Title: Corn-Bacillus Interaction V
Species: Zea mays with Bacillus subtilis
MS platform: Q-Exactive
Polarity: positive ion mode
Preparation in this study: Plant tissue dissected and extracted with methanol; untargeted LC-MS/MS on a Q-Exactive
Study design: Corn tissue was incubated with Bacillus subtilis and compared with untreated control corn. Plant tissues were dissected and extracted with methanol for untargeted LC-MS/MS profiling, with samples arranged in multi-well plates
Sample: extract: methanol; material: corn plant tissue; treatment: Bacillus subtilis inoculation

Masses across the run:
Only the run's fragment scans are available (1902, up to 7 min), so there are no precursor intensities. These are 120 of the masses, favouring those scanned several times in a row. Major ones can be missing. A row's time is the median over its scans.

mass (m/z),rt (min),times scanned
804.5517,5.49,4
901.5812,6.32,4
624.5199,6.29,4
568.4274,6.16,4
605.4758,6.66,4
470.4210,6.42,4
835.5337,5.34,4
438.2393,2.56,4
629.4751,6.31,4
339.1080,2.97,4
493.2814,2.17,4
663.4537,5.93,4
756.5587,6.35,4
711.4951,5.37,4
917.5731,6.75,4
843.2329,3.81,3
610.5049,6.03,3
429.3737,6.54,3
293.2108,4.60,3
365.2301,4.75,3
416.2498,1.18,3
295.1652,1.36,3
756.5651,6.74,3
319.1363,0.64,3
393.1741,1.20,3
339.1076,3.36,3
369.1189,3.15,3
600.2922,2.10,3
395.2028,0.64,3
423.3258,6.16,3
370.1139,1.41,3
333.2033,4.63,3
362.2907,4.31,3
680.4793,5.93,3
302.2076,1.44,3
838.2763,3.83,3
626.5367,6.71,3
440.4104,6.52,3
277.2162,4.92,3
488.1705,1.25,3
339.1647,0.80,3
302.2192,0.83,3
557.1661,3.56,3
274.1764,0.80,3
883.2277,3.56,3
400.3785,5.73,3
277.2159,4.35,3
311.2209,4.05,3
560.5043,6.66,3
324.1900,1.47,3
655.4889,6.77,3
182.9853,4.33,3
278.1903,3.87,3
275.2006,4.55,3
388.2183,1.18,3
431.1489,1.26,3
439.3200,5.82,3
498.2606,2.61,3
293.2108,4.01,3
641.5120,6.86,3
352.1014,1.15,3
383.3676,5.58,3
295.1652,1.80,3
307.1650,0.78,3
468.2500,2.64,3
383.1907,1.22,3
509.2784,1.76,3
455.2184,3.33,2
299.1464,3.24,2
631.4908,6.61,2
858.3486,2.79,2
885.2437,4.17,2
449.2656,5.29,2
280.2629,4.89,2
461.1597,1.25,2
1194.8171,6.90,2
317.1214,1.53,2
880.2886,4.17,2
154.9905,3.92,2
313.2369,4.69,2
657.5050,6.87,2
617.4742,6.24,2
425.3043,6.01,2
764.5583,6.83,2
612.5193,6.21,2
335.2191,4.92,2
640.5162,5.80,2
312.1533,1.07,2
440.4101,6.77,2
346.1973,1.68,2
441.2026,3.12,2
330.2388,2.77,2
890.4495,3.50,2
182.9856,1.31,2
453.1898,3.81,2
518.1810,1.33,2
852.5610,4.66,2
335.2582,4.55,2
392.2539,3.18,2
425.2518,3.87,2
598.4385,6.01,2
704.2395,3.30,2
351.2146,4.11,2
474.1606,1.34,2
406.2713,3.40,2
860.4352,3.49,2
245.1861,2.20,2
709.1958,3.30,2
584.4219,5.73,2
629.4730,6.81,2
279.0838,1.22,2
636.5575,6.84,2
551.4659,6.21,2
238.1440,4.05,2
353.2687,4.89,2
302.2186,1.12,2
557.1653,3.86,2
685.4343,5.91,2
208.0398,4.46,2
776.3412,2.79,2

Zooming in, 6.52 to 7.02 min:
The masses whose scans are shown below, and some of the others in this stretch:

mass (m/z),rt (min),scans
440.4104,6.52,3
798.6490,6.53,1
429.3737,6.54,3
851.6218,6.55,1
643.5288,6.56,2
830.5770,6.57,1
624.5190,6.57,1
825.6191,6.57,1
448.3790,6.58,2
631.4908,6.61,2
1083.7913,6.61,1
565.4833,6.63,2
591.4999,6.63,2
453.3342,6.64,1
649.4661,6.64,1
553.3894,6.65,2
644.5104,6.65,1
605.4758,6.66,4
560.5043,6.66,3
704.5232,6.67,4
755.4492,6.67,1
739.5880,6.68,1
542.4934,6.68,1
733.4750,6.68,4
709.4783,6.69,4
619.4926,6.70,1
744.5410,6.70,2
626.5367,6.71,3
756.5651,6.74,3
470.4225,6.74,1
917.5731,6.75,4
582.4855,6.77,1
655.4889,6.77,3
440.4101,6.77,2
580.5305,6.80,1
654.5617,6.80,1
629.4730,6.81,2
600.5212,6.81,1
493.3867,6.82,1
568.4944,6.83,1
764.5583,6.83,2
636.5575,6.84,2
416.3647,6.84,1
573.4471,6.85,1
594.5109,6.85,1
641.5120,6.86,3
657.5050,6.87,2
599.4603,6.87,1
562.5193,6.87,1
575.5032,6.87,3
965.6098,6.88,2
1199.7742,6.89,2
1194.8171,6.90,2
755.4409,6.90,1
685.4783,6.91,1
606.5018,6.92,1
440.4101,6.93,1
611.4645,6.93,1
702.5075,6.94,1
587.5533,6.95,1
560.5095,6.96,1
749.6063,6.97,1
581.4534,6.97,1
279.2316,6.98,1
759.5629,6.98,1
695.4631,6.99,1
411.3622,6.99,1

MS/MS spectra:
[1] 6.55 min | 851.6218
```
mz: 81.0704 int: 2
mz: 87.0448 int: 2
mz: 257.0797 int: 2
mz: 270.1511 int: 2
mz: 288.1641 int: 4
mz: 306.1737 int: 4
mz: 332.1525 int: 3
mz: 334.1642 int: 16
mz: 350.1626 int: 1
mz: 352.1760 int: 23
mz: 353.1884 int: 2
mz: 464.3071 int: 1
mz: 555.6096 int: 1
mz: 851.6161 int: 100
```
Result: Low-mass fragments fit 87.0448 C4H7O2+, 81.0704 C6H9+.

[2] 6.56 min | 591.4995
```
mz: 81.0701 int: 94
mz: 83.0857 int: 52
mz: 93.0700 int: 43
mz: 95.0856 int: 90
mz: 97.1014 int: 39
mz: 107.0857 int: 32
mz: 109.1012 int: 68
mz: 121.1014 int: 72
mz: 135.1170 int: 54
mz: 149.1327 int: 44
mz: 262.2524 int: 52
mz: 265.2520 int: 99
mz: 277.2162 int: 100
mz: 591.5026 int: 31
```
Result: Low-mass fragments fit 149.1327 C11H17+, 135.1170 C10H15+, 121.1014 C9H13+, 109.1012 C8H13+, 107.0857 C8H11+, 97.1014 C7H13+, 95.0856 C7H11+, 93.0700 C7H9+, 83.0857 C6H11+, 81.0701 C6H9+.

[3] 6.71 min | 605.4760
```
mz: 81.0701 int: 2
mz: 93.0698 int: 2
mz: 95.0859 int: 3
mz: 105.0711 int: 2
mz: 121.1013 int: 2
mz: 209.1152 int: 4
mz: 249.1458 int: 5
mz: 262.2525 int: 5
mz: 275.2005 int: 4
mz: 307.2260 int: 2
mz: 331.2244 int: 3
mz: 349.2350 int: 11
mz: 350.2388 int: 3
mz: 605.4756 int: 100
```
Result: Ion C35H66NaO6+, likely [M+Na]+ of C35H66O6; structure open. A better scan would help confirm this. Confidence 0.71.
Peak assignments: 81.0701 = C6H9+; 93.0698 = C7H9+; 95.0859 = C7H11+; 121.1013 = C9H13+; 209.1152 = C10H18NaO3+; 249.1458 = C13H22NaO3+; 275.2005 = C18H27O2+; 331.2244 = C19H32NaO3+; 349.2350 = C19H34NaO4+; 605.4756 = precursor

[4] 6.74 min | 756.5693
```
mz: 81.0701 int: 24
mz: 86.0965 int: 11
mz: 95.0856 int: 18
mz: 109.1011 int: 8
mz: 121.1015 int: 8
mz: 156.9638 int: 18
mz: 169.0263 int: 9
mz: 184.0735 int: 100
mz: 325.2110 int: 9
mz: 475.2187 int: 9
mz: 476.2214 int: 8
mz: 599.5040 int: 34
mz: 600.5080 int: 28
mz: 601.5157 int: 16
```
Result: Low-mass fragments fit 121.1015 C9H13+, 109.1011 C8H13+, 95.0856 C7H11+, 86.0965 C5H12N+, 81.0701 C6H9+.

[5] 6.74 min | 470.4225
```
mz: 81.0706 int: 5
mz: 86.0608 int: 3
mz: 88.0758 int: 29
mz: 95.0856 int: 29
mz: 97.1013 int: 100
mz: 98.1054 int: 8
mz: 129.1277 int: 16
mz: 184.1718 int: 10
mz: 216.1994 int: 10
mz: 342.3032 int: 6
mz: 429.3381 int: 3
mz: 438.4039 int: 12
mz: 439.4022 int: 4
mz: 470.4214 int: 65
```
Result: Ion formula C28H56NO4+; adduct and structure open. Confidence 0.96.
Peak assignments: 81.0706 = C6H9+; 88.0758 = C4H10NO+; 95.0856 = C7H11+; 97.1013 = C7H13+; 129.1277 = C8H17O+; 470.4214 = precursor

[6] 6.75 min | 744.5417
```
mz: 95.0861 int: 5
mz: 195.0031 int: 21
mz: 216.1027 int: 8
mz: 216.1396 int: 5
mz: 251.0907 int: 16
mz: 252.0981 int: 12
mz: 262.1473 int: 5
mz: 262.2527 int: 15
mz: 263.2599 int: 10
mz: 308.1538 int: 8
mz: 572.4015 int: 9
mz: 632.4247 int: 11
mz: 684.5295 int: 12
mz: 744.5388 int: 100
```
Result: Low-mass fragments fit 95.0861 C7H11+.

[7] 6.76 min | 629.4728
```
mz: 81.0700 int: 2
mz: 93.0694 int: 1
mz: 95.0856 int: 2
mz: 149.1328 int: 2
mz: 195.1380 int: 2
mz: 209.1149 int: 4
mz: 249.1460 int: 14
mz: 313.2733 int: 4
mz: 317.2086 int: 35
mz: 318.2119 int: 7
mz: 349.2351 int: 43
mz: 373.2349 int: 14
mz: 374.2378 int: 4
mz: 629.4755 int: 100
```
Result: Tentative composition C37H66NaO6+. Confidence 0.51.
Peak assignments: 81.0700 = C6H9+; 95.0856 = C7H11+; 149.1328 = C11H17+; 195.1380 = C12H19O2+; 209.1149 = C10H18NaO3+; 249.1460 = C13H22NaO3+; 313.2733 = C19H37O3+; 317.2086 = C18H30NaO3+; 349.2351 = C19H34NaO4+; 373.2349 = C21H34NaO4+; 629.4755 = precursor

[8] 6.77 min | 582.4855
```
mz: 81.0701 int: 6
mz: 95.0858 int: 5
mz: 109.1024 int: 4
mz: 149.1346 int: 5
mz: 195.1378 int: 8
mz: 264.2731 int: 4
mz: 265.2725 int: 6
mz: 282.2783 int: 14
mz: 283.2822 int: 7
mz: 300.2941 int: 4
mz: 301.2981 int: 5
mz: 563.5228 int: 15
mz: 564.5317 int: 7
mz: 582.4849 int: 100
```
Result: Ion formula C36H65NNaO3+; adduct and structure open. Another ion of the same compound would help confirm this.

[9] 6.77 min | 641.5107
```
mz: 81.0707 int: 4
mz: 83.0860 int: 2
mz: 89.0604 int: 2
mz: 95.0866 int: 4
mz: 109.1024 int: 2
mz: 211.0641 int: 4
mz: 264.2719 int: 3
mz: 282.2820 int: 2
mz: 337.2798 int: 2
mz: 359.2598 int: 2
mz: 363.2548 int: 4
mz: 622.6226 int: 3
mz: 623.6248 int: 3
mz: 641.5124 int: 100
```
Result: Ion formula C39H70NaO5+; adduct and structure open. A better scan would help confirm this. Confidence 0.95.
Peak assignments: 81.0707 = C6H9+; 83.0860 = C6H11+; 95.0866 = C7H11+; 359.2598 = C23H35O3+; 363.2548 = C22H35O4+; 641.5124 = precursor

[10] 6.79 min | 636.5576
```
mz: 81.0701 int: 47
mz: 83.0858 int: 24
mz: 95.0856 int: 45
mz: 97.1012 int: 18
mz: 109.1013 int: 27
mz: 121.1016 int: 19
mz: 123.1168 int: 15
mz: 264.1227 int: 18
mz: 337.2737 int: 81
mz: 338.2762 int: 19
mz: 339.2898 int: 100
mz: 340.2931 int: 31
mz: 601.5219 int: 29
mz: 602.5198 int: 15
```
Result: Level 3: DG 18:1_18:2 | C39H70O5 | [M+NH4]+.
Peak assignments: 81.0701 = C6H9+; 83.0858 = C6H11+; 95.0856 = C7H11+; 97.1012 = C7H13+; 109.1013 = C8H13+; 121.1016 = C9H13+; 123.1168 = C9H15+; 337.2737 = C21H37O3+; 339.2898 = C21H39O3+; 601.5219 = C39H69O4+ (H2O + NH3 lost)

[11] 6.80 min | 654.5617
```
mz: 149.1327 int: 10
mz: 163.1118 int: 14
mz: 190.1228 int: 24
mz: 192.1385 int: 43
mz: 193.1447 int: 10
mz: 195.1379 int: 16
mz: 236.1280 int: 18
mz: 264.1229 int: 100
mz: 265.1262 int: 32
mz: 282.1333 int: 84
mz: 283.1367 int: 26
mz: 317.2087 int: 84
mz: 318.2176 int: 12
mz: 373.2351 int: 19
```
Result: Low-mass fragments fit 149.1327 C11H17+.

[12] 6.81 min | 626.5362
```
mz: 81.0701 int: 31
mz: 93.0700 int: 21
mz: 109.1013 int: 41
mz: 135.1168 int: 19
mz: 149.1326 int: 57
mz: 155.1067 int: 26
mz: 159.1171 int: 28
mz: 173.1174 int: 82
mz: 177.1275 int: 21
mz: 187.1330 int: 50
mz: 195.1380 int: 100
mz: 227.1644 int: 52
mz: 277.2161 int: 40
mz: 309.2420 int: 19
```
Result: Ion C37H72NO6+, likely [M+NH4]+ of C37H68O6; structure open. Confidence 0.77.
Peak assignments: 81.0701 = C6H9+; 93.0700 = C7H9+; 109.1013 = C8H13+; 135.1168 = C10H15+; 149.1326 = C11H17+; 155.1067 = C9H15O2+; 159.1171 = C12H15+; 173.1174 = C9H17O3+; 177.1275 = C12H17O+; 187.1330 = C10H19O3+; 195.1380 = C12H19O2+; 227.1644 = C13H23O3+; 277.2161 = C18H29O2+; 309.2420 = C19H33O3+

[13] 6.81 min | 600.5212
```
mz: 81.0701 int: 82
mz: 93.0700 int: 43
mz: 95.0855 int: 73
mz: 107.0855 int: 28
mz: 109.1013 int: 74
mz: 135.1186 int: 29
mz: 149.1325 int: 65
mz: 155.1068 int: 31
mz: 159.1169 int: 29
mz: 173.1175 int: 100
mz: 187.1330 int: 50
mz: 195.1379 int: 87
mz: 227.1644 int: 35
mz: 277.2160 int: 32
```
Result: Tentative composition C35H70NO6+. Confidence 0.59.
Peak assignments: 81.0701 = C6H9+; 93.0700 = C7H9+; 95.0855 = C7H11+; 107.0855 = C8H11+; 109.1013 = C8H13+; 149.1325 = C11H17+; 155.1068 = C9H15O2+; 159.1169 = C12H15+; 173.1175 = C9H17O3+; 187.1330 = C10H19O3+; 195.1379 = C12H19O2+; 227.1644 = C13H23O3+; 277.2160 = C18H29O2+

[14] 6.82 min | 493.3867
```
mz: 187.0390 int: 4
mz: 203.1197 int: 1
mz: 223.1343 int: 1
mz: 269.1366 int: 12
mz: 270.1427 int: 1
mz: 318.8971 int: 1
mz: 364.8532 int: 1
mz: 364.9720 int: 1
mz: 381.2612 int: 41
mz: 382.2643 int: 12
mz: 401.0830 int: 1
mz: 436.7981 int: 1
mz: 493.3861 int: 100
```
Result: Ion C28H54NaO5+, likely [M+Na]+ of C28H54O5; structure open. Confidence 0.83.
Candidates for C28H54O5 [M+Na]+, with the chance of each: 21% 2-ethylhexyl 6-[6-(2-ethylhexoxy)-6-oxohexoxy]hexanoate, CCCCC(CC)COC(=O)CCCCCOCCCCCC(=O)OCC(CC)CCCC; 3% CCCCC(CC)COC(=O)CC(OCC(CC)CCCC)C(=O)OCC(CC)CCCC (in silico); 76% something else
Peak assignments: 269.1366 = C12H22NaO5+; 381.2612 = C20H38NaO5+; 493.3861 = precursor

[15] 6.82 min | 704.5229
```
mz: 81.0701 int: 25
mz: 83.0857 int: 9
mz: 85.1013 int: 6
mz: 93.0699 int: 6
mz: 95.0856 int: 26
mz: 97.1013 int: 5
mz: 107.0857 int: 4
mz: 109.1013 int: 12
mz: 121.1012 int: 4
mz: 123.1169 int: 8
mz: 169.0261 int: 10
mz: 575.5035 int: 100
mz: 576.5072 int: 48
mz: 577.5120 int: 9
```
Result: Ion C38H75NO8P+, likely [M+NH4]+ of C38H71O8P; structure open. Confidence 0.97.
Peak assignments: 81.0701 = C6H9+; 83.0857 = C6H11+; 85.1013 = C6H13+; 93.0699 = C7H9+; 95.0856 = C7H11+; 97.1013 = C7H13+; 109.1013 = C8H13+; 121.1012 = C9H13+; 123.1169 = C9H15+; 169.0261 = C4H10O5P+; 575.5035 = C37H67O4+

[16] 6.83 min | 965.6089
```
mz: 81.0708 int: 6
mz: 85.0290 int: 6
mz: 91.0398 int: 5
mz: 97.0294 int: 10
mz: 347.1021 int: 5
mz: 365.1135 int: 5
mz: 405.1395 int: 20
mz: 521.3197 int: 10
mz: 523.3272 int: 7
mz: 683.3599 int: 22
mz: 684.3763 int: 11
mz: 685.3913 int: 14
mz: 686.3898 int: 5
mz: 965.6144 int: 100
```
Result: Tentative composition C51H91NaO13P+. A better scan would help confirm this.

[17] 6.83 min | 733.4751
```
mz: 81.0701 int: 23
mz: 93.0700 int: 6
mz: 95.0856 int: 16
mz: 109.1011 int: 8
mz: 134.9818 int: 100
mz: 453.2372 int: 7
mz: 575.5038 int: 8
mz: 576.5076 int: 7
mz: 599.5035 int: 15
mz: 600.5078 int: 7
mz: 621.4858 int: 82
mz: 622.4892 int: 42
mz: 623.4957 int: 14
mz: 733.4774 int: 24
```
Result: Tentatively CCCCCC=CCC=CCCCCCCCC(=O)OCC(COP(=O)(O)OC)OC(=O)CCCCCCCC=CCC=CCCCCC or a related isomer (C40H71O8P, [M+Na]+). Confidence 0.60.
Peak assignments: 81.0701 = C6H9+; 93.0700 = C7H9+; 95.0856 = C7H11+; 109.1011 = C8H13+; 134.9818 = CH5NaO4P+; 453.2372 = C22H39NaO6P+; 733.4774 = precursor

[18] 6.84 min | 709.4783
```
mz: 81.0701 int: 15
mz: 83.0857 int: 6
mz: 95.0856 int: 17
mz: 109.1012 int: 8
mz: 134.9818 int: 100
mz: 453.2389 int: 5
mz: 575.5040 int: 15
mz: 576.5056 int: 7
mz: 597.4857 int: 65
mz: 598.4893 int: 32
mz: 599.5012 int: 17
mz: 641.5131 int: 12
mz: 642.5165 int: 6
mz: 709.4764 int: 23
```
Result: CCCCCC=CCC=CCCCCCCCC(=O)OC(COC(=O)CCCCCCCCCCCCCCC)COP(=O)(O)OC or a close isomer (C38H71O8P, [M+Na]+). Confidence 0.91. Class: Glycerophospholipids.
Candidates for C38H71O8P [M+Na]+, with the chance of each: 14% CCCCCC=CCC=CCCCCCCCC(=O)OC(COC(=O)CCCCCCCCCCCCCCC)COP(=O)(O)OC; 4% CCCCCC=CCC=CCCCCCCCCCC(=O)OC(COC(=O)CCCCCCCCCCCCC)COP(=O)(O)OC; 4% CCCCCCC=CCC=CCCCCCCCC(=O)OC(COC(=O)CCCCCCCCCCCCCC)COP(=O)(O)OC; 78% something else
Peak assignments: 81.0701 = C6H9+; 83.0857 = C6H11+; 95.0856 = C7H11+; 109.1012 = C8H13+; 134.9818 = CH5NaO4P+; 453.2389 = C22H39NaO6P+; 599.5012 = C37H68NaO4+; 709.4764 = precursor

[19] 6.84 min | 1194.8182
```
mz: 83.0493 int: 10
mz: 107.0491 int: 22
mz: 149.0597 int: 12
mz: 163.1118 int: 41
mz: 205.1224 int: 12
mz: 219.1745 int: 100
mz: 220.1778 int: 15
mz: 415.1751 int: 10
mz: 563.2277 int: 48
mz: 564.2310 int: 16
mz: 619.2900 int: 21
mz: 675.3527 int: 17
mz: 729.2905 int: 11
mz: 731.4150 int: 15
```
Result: [M+NH4]+ of C73H108O12, probably Antioxidant 1010, CC(C)(C)c1cc(CCC(=O)OCC(COC(=O)CCc2cc(C(C)(C)C)c(O)c(C(C)(C)C)c2)(COC(=O)CCc2cc(C(C)(C)C)c(O)c(C(C)(C)C)c2)COC(=O)CCc2cc(C(C)(C)C)c(O)c(C(C)(C)C)c2)cc(C(C)(C)C)c1O. Confidence 0.84.
Candidates for C73H108O12 [M+NH4]+, with the chance of each: 84% Antioxidant 1010, CC(C)(C)c1cc(CCC(=O)OCC(COC(=O)CCc2cc(C(C)(C)C)c(O)c(C(C)(C)C)c2)(COC(=O)CCc2cc(C(C)(C)C)c(O)c(C(C)(C)C)c2)COC(=O)CCc2cc(C(C)(C)C)c(O)c(C(C)(C)C)c2)cc(C(C)(C)C)c1O; 16% something else
Peak assignments: 83.0493 = C5H7O+; 107.0491 = C7H7O+ hydroxybenzyl; 149.0597 = C9H9O2+; 163.1118 = C11H15O+; 205.1224 = C13H17O2+; 219.1745 = C15H23O+ (*Cc1cc(C(C)(C)C)c(O)c(C(C)(C)C)c1); 415.1751 = C23H27O7+; 675.3527 = C40H51O9+; 729.2905 = C41H45O12+; 731.4150 = C44H59O9+

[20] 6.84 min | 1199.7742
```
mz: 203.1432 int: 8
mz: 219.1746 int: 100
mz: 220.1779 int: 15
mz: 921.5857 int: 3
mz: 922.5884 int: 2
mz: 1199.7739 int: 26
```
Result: Elutes with scan 19, and the two masses fit one molecule, C73H108O12, as [M+NH4]+ there and [M+Na]+ here. Antioxidant 1010, CC(C)(C)c1cc(CCC(=O)OCC(COC(=O)CCc2cc(C(C)(C)C)c(O)c(C(C)(C)C)c2)(COC(=O)CCc2cc(C(C)(C)C)c(O)c(C(C)(C)C)c2)COC(=O)CCc2cc(C(C)(C)C)c(O)c(C(C)(C)C)c2)cc(C(C)(C)C)c1O; C73H108O12, [M+Na]+. No standard was run. Confidence 0.96.
Candidates for C73H108O12 [M+Na]+, with the chance of each: 96% Antioxidant 1010, CC(C)(C)c1cc(CCC(=O)OCC(COC(=O)CCc2cc(C(C)(C)C)c(O)c(C(C)(C)C)c2)(COC(=O)CCc2cc(C(C)(C)C)c(O)c(C(C)(C)C)c2)COC(=O)CCc2cc(C(C)(C)C)c(O)c(C(C)(C)C)c2)cc(C(C)(C)C)c1O; 4% something else
Peak assignments: 203.1432 = C14H19O+; 219.1746 = C15H23O+ (*Cc1cc(C(C)(C)C)c(O)c(C(C)(C)C)c1); 1199.7739 = precursor

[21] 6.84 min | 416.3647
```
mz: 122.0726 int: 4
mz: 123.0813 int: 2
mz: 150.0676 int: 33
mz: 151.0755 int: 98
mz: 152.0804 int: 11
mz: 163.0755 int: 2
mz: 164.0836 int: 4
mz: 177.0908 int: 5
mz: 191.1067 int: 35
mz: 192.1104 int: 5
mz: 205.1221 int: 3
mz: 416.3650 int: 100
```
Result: Ranked ion formulas (unconfirmed): C24H51NO2P+, score 0.13.

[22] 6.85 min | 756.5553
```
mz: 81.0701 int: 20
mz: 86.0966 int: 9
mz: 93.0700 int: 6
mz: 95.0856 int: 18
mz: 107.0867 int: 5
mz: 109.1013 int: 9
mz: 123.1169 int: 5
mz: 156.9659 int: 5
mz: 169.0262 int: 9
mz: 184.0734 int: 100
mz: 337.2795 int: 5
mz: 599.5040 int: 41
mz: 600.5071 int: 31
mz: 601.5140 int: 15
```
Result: PC 34:3, C42H78NO8P, [M+H]+; phosphatidylcholine by its class-specific fragments.
Peak assignments: 81.0701 = C6H9+; 86.0966 = C5H12N+; 93.0700 = C7H9+; 95.0856 = C7H11+; 109.1013 = C8H13+; 123.1169 = C9H15+; 169.0262 = C4H10O5P+; 184.0734 = C5H15NO4P+; 599.5040 = C39H67O4+

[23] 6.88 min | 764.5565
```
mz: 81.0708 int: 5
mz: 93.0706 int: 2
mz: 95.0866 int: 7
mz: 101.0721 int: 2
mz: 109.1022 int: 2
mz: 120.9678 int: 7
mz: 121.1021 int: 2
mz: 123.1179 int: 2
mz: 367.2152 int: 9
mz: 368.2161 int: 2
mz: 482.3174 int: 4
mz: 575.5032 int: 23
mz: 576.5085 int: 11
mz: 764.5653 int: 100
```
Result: Low-mass fragments fit 123.1179 C9H15+, 121.1021 C9H13+, 109.1022 C8H13+, 93.0706 C7H9+, 81.0708 C6H9+.

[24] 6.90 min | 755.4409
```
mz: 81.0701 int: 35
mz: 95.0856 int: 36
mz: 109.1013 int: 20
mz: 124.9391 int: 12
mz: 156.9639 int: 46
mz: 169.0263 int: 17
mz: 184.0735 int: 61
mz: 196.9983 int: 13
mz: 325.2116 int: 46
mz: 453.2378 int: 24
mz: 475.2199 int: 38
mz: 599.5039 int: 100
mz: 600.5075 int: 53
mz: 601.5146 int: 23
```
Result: Low-mass fragments fit 109.1013 C8H13+, 95.0856 C7H11+, 81.0701 C6H9+.

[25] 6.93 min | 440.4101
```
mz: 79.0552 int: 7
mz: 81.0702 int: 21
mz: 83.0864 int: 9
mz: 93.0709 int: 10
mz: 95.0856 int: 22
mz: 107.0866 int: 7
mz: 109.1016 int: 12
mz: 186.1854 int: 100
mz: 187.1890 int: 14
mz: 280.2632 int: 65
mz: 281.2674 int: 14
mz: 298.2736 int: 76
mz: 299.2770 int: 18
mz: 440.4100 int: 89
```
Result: Ion formula C27H54NO3+; adduct and structure open. Confidence 0.94.
Peak assignments: 79.0552 = C6H7+; 81.0702 = C6H9+; 83.0864 = C6H11+; 95.0856 = C7H11+; 107.0866 = C8H11+; 109.1016 = C8H13+; 186.1854 = C11H24NO+; 280.2632 = C18H34NO+; 298.2736 = C18H36NO2+; 440.4100 = precursor

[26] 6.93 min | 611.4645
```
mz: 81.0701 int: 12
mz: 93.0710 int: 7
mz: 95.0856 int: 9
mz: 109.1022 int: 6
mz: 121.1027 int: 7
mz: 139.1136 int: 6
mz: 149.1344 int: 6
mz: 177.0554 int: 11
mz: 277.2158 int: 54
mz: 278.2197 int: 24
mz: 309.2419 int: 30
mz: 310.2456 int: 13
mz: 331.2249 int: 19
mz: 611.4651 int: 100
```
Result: Tentative composition C37H64NaO5+.
Peak assignments: 81.0701 = C6H9+; 95.0856 = C7H11+; 109.1022 = C8H13+; 177.0554 = C10H9O3+; 277.2158 = C18H29O2+; 331.2249 = C19H32NaO3+; 611.4651 = precursor

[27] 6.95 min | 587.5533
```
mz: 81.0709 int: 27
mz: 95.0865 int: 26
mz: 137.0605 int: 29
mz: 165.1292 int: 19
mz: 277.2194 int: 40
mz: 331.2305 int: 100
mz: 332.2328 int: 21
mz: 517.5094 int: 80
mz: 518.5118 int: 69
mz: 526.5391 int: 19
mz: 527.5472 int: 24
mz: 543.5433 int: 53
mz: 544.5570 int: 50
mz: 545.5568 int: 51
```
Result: Low-mass fragments fit 137.0605 C8H9O2+, 95.0865 C7H11+, 81.0709 C6H9+.

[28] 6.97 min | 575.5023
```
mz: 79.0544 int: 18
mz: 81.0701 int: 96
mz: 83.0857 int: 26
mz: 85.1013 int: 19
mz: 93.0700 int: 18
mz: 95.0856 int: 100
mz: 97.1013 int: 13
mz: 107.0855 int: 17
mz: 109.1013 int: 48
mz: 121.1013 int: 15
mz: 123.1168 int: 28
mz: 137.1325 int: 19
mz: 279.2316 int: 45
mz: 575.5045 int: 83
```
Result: Ion C37H67O4+, likely [M+H-H2O]+ of C37H68O5; structure open. Confidence 0.90.
Peak assignments: 79.0544 = C6H7+; 81.0701 = C6H9+; 83.0857 = C6H11+; 85.1013 = C6H13+; 93.0700 = C7H9+; 95.0856 = C7H11+; 97.1013 = C7H13+; 107.0855 = C8H11+; 109.1013 = C8H13+; 121.1013 = C9H13+; 123.1168 = C9H15+; 137.1325 = C10H17+; 279.2316 = C18H31O2+; 575.5045 = precursor

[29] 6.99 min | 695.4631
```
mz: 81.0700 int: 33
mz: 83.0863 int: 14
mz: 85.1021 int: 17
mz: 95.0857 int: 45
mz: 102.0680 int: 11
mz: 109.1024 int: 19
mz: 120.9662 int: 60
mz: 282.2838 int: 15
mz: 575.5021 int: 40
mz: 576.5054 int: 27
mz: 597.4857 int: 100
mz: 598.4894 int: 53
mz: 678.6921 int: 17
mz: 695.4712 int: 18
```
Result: Ion C37H69NaO8P+, likely [M+Na]+ of C37H69O8P; structure open. Confidence 0.87. Class: Glycerophospholipids.
Peak assignments: 81.0700 = C6H9+; 83.0863 = C6H11+; 85.1021 = C6H13+; 95.0857 = C7H11+; 575.5021 = C35H68NaO4+; 597.4857 = C37H66NaO4+ (H3PO4 lost)

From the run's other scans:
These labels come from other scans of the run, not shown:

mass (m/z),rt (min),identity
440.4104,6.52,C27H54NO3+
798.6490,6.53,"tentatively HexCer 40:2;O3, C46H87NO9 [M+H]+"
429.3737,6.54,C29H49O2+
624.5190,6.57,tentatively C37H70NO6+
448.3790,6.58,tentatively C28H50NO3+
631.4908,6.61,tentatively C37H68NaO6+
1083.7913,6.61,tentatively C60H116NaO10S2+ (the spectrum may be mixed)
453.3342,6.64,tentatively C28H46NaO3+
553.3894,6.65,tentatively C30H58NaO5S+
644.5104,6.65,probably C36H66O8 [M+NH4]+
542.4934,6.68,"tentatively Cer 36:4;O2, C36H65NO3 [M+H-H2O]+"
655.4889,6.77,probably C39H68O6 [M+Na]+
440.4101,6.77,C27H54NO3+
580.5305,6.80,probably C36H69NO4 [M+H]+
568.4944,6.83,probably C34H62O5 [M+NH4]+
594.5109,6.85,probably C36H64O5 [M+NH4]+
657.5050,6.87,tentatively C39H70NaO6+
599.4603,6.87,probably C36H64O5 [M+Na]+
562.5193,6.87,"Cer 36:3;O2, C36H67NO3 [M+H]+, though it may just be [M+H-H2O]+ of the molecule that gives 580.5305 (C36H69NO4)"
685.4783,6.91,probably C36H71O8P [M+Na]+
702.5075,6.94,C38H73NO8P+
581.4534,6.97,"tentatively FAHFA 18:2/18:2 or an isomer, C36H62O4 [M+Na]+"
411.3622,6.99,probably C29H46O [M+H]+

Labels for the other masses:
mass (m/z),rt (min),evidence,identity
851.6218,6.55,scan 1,unassigned
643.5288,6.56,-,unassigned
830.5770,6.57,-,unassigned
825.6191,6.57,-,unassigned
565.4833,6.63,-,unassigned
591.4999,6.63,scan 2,unassigned
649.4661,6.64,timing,probably [M+Na]+ of the molecule that gives 644.5104 (C36H66O8)
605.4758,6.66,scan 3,probably C35H66O6 [M+Na]+
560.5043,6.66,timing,probably [M+H]+ of the molecule that gives 542.4934 (tentatively Cer 36:4;O2)
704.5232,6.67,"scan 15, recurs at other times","probably C38H71O8P [M+NH4]+ (perhaps background, or a peak's tail)"
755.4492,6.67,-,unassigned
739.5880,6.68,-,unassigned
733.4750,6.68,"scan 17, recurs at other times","tentatively CCCCCC=CCC=CCCCCCCCC(=O)OCC(COP(=O)(O)OC)OC(=O)CCCCCCCC=CCC=CCCCCC or an isomer, C40H71O8P [M+Na]+ (perhaps background, or a peak's tail)"
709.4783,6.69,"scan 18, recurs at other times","CCCCCC=CCC=CCCCCCCCC(=O)OC(COC(=O)CCCCCCCCCCCCCCC)COP(=O)(O)OC or an isomer, C38H71O8P [M+Na]+ (perhaps background, or a peak's tail)"
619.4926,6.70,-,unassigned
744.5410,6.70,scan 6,unassigned
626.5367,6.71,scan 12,probably C37H68O6 [M+NH4]+
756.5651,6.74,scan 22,"PC 34:3, C42H78NO8P [M+H]+"
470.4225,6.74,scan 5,C28H56NO4+
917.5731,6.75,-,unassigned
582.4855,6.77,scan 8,probably C36H65NNaO3+
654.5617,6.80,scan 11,unassigned
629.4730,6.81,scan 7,tentatively C37H66NaO6+
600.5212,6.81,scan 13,tentatively C35H70NO6+
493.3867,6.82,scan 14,probably C28H54O5 [M+Na]+
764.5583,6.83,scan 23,unassigned
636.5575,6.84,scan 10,"DG 18:1_18:2, C39H70O5 [M+NH4]+"
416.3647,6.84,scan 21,unassigned
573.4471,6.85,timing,probably [M+Na]+ of the molecule that gives 568.4944 (C34H62O5)
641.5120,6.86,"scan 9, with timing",probably [M+Na]+ of the molecule that gives 636.5575 (DG 18:1_18:2)
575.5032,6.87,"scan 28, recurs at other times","probably C37H68O5 [M+H-H2O]+ (perhaps background, or a peak's tail)"
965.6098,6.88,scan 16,tentatively C51H91NaO13P+
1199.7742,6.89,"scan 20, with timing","probably [M+Na]+ of the molecule that gives 1194.8171 (likely Antioxidant 1010), usually a lab contaminant"
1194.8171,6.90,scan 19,"likely Antioxidant 1010, C73H108O12 [M+NH4]+, usually a lab contaminant"
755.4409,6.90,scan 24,unassigned
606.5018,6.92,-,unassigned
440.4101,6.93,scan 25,C27H54NO3+
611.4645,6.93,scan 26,tentatively C37H64NaO5+
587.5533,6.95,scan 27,unassigned
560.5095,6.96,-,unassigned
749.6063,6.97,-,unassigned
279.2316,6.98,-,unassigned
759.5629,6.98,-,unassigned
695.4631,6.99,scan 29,probably C37H69O8P [M+Na]+

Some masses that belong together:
- At 6.65 min, 2 masses probably come from one molecule, C36H66O8: 644.5104 [M+NH4]+ and 649.4661 [M+Na]+.
- At 6.68 min, 2 masses probably come from one molecule, tentatively Cer 36:4;O2 (C36H65NO3): 542.4934 [M+H-H2O]+ and 560.5043 [M+H]+.
- At 6.83 min, 2 masses probably come from one molecule, C34H62O5: 568.4944 [M+NH4]+ and 573.4471 [M+Na]+.
- At 6.84 min, 2 masses probably come from one molecule, DG 18:1_18:2 (C39H70O5): 636.5575 [M+NH4]+ and 641.5120 [M+Na]+.
- At 6.90 min, 2 masses probably come from one molecule, likely Antioxidant 1010 (C73H108O12), usually a lab contaminant: 1194.8171 [M+NH4]+ and 1199.7742 [M+Na]+.